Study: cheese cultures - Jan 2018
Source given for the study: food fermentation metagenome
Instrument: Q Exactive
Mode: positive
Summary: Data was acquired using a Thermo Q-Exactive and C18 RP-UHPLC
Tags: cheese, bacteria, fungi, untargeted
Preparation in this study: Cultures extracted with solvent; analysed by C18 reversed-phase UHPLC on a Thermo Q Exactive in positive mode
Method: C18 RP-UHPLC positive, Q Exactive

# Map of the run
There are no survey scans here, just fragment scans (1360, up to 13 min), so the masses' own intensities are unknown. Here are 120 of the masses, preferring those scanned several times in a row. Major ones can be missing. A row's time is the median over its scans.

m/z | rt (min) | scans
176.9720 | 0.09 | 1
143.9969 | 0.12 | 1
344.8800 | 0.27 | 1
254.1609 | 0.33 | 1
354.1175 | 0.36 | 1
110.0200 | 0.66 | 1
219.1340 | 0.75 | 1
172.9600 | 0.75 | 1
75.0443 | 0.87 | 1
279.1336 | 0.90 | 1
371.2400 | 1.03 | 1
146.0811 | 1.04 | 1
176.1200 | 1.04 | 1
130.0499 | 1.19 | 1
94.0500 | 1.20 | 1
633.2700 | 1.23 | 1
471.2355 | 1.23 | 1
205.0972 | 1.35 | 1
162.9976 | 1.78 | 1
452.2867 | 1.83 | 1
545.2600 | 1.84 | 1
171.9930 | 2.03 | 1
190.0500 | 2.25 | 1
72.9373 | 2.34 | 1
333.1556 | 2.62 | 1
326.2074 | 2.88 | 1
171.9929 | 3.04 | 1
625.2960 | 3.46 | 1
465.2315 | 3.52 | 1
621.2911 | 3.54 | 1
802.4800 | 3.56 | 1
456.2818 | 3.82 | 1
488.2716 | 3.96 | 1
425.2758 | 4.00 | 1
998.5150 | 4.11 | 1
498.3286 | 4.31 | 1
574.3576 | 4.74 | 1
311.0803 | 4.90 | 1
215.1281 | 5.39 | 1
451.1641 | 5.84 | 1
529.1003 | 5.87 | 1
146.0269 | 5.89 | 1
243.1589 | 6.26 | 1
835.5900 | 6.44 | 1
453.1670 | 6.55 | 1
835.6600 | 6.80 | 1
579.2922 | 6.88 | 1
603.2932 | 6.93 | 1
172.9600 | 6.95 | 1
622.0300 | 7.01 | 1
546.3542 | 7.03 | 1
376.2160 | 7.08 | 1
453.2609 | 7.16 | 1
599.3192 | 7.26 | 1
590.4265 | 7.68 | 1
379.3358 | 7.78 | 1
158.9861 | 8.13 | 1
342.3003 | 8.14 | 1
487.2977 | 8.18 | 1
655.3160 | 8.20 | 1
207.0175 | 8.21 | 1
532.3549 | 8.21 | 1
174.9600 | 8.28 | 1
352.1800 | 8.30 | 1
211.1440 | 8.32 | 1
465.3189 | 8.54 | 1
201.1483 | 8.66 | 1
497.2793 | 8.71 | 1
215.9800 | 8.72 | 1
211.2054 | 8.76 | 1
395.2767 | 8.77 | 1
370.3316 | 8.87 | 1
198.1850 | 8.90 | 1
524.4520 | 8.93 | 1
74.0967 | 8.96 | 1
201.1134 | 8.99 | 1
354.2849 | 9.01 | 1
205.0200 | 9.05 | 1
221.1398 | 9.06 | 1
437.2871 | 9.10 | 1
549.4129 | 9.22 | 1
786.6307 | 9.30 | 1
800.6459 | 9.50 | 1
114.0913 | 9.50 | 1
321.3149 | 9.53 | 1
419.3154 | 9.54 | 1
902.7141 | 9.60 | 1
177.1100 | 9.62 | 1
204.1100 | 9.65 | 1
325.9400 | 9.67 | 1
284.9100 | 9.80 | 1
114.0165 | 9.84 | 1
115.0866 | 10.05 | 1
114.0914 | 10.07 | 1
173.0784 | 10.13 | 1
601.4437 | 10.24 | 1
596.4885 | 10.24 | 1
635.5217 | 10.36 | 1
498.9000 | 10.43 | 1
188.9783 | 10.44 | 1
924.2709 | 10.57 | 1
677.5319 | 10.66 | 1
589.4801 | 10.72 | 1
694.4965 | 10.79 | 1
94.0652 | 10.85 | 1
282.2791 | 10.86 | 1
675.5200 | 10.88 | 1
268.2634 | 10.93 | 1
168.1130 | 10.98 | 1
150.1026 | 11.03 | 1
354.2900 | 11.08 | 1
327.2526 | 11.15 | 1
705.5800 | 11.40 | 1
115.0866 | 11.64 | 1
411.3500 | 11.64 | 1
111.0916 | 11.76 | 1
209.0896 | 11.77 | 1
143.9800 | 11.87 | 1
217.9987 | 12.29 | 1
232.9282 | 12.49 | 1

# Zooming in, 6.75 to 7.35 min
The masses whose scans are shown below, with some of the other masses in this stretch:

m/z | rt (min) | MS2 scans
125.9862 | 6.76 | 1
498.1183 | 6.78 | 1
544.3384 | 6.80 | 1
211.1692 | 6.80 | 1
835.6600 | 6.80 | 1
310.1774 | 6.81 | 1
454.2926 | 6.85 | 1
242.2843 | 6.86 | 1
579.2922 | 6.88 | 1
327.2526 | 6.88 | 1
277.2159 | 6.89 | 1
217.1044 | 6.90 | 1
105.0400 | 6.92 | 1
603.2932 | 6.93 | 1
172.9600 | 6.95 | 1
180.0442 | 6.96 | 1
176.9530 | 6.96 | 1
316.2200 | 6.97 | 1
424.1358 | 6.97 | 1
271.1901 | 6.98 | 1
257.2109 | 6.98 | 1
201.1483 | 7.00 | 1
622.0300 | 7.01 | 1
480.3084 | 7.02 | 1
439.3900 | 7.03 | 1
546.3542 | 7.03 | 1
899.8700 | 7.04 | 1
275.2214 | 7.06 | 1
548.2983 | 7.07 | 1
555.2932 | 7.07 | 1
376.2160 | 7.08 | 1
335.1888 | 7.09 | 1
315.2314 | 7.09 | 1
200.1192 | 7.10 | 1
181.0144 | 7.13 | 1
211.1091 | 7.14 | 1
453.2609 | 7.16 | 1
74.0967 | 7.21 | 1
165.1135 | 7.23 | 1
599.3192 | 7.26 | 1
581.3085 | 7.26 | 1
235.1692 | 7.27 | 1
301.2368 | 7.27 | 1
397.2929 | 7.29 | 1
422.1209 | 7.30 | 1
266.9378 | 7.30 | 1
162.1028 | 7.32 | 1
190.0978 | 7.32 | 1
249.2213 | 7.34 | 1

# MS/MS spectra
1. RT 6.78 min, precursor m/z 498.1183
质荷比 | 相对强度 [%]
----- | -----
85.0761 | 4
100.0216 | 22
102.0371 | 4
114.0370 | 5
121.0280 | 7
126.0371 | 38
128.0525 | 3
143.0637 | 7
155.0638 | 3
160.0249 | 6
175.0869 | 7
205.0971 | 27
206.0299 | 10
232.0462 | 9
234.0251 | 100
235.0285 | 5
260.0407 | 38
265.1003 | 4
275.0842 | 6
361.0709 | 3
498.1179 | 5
C21H28N3O5S3+; most likely C21H27N3O5S3 as [M+H]+. No structure assigned.
Assigned peaks:
- 498.1179 C21H28N3O5S3+ precursor
- 275.0842 C14H15N2O2S+
- 260.0407 C10H14NO3S2+
- 234.0251 C8H12NO3S2+
- 232.0462 C9H14NO2S2+
- 206.0299 C7H12NO2S2+
- 205.0971 C11H13N2O2+
- 175.0869 C10H11N2O+
- 143.0637 C6H11N2S+
- 126.0371 C6H8NS+
- 121.0280 C7H5O2+
- 114.0370 C5H8NS+
- 102.0371 C4H8NS+
- 100.0216 C4H6NS+
- 85.0761 C4H9N2+

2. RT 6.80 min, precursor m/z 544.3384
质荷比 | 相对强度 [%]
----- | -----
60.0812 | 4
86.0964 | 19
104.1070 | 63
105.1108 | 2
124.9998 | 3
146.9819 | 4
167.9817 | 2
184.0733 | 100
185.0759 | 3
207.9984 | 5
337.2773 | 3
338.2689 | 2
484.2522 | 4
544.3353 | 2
A weak lead: LPC 20:4, C28H50NO7P, [M+H]+.
Assigned peaks:
- 544.3353 C28H51NO7P+ precursor
- 184.0733 C5H15NO4P+
- 104.1070 C5H14NO+
- 86.0964 C5H12N+

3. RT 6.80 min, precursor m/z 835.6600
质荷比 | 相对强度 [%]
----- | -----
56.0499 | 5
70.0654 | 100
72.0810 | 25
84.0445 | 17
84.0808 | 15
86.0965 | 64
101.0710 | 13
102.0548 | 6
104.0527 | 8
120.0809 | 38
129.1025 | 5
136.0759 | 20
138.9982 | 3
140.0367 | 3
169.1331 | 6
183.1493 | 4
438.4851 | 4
Fragments with one fitting formula: 136.0759 C8H10NO+, 120.0809 C8H10N+, 102.0548 C4H8NO2+, 101.0710 C4H9N2O+, 86.0965 C5H12N+, 84.0808 C5H10N+, 84.0445 C4H6NO+, 72.0810 C4H10N+, 70.0654 C4H8N+.

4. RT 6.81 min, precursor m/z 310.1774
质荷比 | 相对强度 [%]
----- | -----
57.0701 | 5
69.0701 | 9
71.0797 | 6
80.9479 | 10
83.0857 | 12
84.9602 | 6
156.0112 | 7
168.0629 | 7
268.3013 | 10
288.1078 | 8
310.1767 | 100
Best ion formula, uncertain: C18H25NNaO2+. This ion alone may not settle the call.

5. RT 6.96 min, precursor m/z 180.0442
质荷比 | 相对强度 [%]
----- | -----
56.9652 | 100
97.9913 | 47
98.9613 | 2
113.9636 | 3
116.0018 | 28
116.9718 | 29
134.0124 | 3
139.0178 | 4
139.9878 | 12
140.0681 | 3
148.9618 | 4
Likely calcium adduct ion: CaC6H10N3O+.

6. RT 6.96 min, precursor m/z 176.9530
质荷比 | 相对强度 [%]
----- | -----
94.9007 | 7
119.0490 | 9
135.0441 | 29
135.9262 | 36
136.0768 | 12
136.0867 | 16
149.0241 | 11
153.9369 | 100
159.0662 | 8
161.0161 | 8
Reads as inorganic or metal-containing ion.

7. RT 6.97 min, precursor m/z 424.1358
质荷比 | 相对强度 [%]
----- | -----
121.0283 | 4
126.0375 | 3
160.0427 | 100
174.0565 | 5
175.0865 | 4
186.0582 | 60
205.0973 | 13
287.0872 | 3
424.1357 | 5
C19H26N3O4S2+; most likely C19H25N3O4S2 as [M+H]+. No structure assigned. Likely class: Carboxylic acids and derivatives.
Assigned peaks:
- 424.1357 C19H26N3O4S2+ precursor
- 205.0973 C11H13N2O2+
- 186.0582 C8H12NO2S+
- 160.0427 C6H10NO2S+

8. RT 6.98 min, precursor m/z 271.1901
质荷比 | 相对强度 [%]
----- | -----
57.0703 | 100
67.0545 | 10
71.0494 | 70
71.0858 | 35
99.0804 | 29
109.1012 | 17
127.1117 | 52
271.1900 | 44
Best ion formula, uncertain: C15H27O4+.
Assigned peaks:
- 271.1900 C15H27O4+ precursor
- 127.1117 C8H15O+
- 109.1012 C8H13+
- 99.0804 C6H11O+
- 71.0858 C5H11+
- 71.0494 C4H7O+
- 67.0545 C5H7+
- 57.0703 C4H9+

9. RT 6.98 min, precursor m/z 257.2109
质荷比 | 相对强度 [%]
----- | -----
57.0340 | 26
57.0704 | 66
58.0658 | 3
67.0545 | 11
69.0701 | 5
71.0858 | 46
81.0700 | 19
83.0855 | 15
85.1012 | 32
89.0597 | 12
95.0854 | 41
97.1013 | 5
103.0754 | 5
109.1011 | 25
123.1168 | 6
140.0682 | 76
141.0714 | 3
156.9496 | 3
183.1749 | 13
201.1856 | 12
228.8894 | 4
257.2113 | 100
Probably MG 12:0, C15H30O4, as [M+H-H2O]+.
Assigned peaks:
- 257.2113 C15H29O3+ precursor
- 201.1856 C12H25O2+
- 183.1749 C12H23O+
- 123.1168 C9H15+
- 109.1011 C8H13+
- 103.0754 C5H11O2+
- 97.1013 C7H13+
- 95.0854 C7H11+
- 85.1012 C6H13+
- 83.0855 C6H11+
- 81.0700 C6H9+
- 71.0858 C5H11+
- 69.0701 C5H9+
- 67.0545 C5H7+
- 57.0704 C4H9+
- 57.0340 C3H5O+

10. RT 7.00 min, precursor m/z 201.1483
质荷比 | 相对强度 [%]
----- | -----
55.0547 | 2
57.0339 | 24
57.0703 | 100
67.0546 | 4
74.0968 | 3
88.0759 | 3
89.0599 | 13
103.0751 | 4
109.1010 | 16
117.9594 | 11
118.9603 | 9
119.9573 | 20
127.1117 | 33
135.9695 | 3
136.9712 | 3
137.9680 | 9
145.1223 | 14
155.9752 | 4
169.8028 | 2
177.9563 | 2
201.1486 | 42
A weak lead: MG 8:0, C11H22O4, [M+H-H2O]+.
Assigned peaks:
- 201.1486 C11H21O3+ precursor
- 145.1223 C8H17O2+
- 127.1117 C8H15O+
- 109.1010 C8H13+
- 67.0546 C5H7+
- 57.0703 C4H9+
- 57.0339 C3H5O+

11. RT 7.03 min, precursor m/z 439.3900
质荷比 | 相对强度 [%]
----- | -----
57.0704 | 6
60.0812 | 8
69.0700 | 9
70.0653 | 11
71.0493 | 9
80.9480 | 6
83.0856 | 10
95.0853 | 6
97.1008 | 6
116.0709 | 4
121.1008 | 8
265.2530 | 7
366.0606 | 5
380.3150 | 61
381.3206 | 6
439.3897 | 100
Candidate ion formulas, none certain: C26H51N2O3+, score 0.76. Top candidate: [M+H]+ of C26H50N2O3. If C26H51N2O3+: fragment formulas: 380.3150 C23H42NO3+, 265.2530 C18H33O+, 121.1008 C9H13+, 116.0709 C5H10NO2+, 97.1008 C7H13+, 95.0853 C7H11+, 83.0856 C6H11+, 71.0493 C4H7O+, 70.0653 C4H8N+, 69.0700 C5H9+, 60.0812 C3H10N+, 57.0704 C4H9+.

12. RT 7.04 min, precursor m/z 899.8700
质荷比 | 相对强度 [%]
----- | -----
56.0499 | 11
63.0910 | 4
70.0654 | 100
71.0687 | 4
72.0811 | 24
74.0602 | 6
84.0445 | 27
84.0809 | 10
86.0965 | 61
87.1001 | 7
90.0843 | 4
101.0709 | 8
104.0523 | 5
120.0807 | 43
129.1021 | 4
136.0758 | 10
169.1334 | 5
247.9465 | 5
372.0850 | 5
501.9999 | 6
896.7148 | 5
Fragments with one fitting formula: 169.1334 C9H17N2O+, 136.0758 C8H10NO+, 120.0807 C8H10N+, 101.0709 C4H9N2O+, 86.0965 C5H12N+, 84.0809 C5H10N+, 84.0445 C4H6NO+, 74.0602 C3H8NO+, 72.0811 C4H10N+, 70.0654 C4H8N+, 56.0499 C3H6N+.

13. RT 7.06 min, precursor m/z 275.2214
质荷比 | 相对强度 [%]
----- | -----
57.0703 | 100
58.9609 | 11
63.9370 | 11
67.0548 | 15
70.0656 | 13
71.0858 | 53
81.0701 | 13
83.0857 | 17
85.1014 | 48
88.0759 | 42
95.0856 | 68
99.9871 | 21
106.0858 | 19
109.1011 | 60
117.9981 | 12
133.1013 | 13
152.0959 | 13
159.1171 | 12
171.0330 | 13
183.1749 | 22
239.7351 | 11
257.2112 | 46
Elutes with scan 9, and together they fit one molecule, C15H30O4, as [M+H-H2O]+ there and [M+H]+ here. From this scan alone: Mass differences fit H2O to 257.2112. Fragments with one fitting formula: 85.1014 C6H13+, 83.0857 C6H11+, 71.0858 C5H11+, 70.0656 C4H8N+, 67.0548 C5H7+, 57.0703 C4H9+.

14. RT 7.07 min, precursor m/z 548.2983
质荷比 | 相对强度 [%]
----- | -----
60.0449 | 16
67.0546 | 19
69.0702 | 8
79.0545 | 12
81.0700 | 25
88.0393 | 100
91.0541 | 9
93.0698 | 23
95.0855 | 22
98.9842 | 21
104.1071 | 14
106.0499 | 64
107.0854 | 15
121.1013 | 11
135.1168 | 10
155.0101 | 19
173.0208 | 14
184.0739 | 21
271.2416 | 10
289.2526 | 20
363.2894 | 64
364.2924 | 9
A weak lead: LPS 20:3, C26H46NO9P, [M+H]+.
Assigned peaks:
- 363.2894 C23H39O3+
- 289.2526 C20H33O+
- 271.2416 C20H31+
- 184.0739 C5H15NO4P+
- 173.0208 C3H10O6P+
- 155.0101 C3H8O5P+
- 135.1168 C10H15+
- 121.1013 C9H13+
- 107.0854 C8H11+
- 106.0499 C3H8NO3+
- 104.1071 C5H14NO+
- 98.9842 H4O4P+
- 95.0855 C7H11+
- 93.0698 C7H9+
- 91.0541 C7H7+
- 88.0393 C3H6NO2+
- 81.0700 C6H9+
- 79.0545 C6H7+
- 69.0702 C5H9+
- 67.0546 C5H7+
- 60.0449 C2H6NO+

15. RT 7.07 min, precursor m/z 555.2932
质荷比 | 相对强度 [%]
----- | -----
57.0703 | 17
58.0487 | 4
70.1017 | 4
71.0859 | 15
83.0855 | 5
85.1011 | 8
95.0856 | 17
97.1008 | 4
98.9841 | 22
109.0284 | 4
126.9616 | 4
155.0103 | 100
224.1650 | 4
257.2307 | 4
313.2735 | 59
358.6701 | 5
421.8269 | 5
A weak lead: LPI 16:0, C25H49O12P, [M+H-H2O]+.
Assigned peaks:
- 313.2735 C19H37O3+
- 155.0103 C3H8O5P+
- 109.0284 C6H5O2+
- 98.9841 H4O4P+
- 97.1008 C7H13+
- 95.0856 C7H11+
- 85.1011 C6H13+
- 83.0855 C6H11+
- 71.0859 C5H11+
- 57.0703 C4H9+

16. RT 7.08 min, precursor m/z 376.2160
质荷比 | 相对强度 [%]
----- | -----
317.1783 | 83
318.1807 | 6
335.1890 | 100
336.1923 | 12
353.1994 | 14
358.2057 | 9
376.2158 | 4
Not annotated.

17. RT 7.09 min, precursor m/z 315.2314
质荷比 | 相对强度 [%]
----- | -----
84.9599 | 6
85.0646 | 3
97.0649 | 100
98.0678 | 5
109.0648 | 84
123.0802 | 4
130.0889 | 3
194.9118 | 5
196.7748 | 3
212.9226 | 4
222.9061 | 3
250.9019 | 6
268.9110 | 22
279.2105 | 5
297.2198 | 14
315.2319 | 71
Composition C21H31O2+; not identified further. This scan alone may not settle the call.
Possible structures for C21H30O2 [M+H]+ (probability):
- progesterone, CC(=O)C1CCC2C3CCC4=CC(=O)CCC4(C)C3CCC12C 24%
- CC=C1CC(O)C2(C)CCC3C(CCC4=CC(=O)CCC43C)C12 4%
- C=COC1CCC2C3CCC4=CC(=O)CCC4(C)C3CCC12C 4%
- none of these 68%
Assigned peaks:
- 315.2319 C21H31O2+ precursor
- 279.2105 C21H27+
- 123.0802 C8H11O+
- 109.0648 C7H9O+
- 97.0649 C6H9O+

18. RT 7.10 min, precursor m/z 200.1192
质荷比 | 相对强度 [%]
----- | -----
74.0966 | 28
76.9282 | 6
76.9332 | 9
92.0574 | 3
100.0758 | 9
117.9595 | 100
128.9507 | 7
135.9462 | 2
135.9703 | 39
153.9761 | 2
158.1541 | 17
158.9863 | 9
Fragments with one fitting formula: 74.0966 C4H12N+.

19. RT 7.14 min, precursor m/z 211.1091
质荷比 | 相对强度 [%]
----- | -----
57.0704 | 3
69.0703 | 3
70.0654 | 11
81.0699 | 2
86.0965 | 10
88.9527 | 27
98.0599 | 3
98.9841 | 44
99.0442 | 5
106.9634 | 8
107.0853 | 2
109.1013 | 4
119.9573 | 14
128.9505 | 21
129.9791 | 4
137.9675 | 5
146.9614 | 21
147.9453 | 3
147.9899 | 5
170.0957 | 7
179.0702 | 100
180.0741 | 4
Fragments with one fitting formula: 86.0965 C5H12N+, 70.0654 C4H8N+.

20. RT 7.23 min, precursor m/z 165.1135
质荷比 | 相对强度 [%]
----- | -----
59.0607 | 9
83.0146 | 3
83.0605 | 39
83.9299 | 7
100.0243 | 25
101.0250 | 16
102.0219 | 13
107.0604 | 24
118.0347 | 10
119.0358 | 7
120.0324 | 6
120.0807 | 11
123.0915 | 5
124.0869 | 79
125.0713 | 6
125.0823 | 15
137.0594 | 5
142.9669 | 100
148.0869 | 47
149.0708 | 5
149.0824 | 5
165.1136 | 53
Composition C8H13N4+; not identified further.
Assigned peaks:
- 165.1136 C8H13N4+ precursor
- 149.0824 C7H9N4+
- 148.0869 C8H10N3+
- 125.0823 C5H9N4+
- 124.0869 C6H10N3+
- 123.0915 C7H11N2+
- 107.0604 C6H7N2+
- 83.0605 C4H7N2+
- 59.0607 C2H7N2+

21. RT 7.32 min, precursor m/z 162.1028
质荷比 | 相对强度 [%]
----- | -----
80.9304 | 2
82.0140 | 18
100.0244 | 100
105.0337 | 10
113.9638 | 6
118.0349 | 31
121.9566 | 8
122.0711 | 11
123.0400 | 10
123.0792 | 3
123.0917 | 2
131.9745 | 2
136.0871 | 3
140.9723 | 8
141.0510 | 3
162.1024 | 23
Best ion formula, uncertain: C9H12N3+. The call may need more than this one scan. Much of the strong signal is not assigned to this ion.

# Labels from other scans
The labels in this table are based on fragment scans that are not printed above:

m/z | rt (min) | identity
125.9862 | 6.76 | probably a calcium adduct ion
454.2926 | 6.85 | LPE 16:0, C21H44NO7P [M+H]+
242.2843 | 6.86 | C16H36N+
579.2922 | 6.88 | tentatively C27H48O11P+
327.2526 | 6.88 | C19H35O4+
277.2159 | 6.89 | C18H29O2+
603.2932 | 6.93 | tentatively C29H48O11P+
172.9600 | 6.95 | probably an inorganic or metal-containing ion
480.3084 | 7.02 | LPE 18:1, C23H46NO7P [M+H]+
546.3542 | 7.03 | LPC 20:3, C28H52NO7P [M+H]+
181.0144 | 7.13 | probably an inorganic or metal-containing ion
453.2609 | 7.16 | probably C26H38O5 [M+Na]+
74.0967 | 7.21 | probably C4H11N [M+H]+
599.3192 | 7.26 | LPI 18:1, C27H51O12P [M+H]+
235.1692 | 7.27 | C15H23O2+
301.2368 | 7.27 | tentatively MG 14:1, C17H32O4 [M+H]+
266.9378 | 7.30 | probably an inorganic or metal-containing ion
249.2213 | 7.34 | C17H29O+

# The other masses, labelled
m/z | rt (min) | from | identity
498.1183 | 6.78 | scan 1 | probably C21H27N3O5S3 [M+H]+
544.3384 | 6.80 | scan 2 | tentatively LPC 20:4, C28H50NO7P [M+H]+
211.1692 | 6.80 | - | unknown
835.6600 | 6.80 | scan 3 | unknown
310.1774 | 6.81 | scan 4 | tentatively C18H25NNaO2+
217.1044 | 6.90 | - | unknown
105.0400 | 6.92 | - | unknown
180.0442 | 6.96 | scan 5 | probably a calcium adduct ion
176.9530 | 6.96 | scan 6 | probably an inorganic or metal-containing ion
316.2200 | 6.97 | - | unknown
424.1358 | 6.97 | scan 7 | probably C19H25N3O4S2 [M+H]+
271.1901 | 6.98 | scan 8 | tentatively C15H27O4+
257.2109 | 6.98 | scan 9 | likely MG 12:0, C15H30O4 [M+H-H2O]+
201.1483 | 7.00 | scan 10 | tentatively MG 8:0, C11H22O4 [M+H-H2O]+
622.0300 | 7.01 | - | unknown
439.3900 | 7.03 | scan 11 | unknown
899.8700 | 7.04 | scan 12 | unknown
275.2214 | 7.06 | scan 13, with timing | probably [M+H]+ of the molecule that gives 257.2109 (likely MG 12:0)
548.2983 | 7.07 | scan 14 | tentatively LPS 20:3, C26H46NO9P [M+H]+
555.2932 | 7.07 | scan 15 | tentatively LPI 16:0, C25H49O12P [M+H-H2O]+
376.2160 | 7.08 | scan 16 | unknown
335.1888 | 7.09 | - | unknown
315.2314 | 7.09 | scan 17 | probably C21H31O2+
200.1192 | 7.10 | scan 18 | unknown
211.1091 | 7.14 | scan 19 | unknown
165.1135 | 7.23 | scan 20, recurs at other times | C8H13N4+ (perhaps background, or a peak's tail)
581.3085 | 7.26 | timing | probably [M+H-H2O]+ of the molecule that gives 599.3192 (LPI 18:1)
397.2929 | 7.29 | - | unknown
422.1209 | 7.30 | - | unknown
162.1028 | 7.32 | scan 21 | tentatively C9H12N3+ (the spectrum may be mixed)
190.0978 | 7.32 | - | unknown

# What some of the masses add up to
- At 6.98 min, 2 masses probably come from one molecule, likely MG 12:0 (C15H30O4): 257.2109 [M+H-H2O]+ and 275.2214 [M+H]+.
- At 7.26 min, 2 masses probably come from one molecule, LPI 18:1 (C27H51O12P): 599.3192 [M+H]+ and 581.3085 [M+H-H2O]+.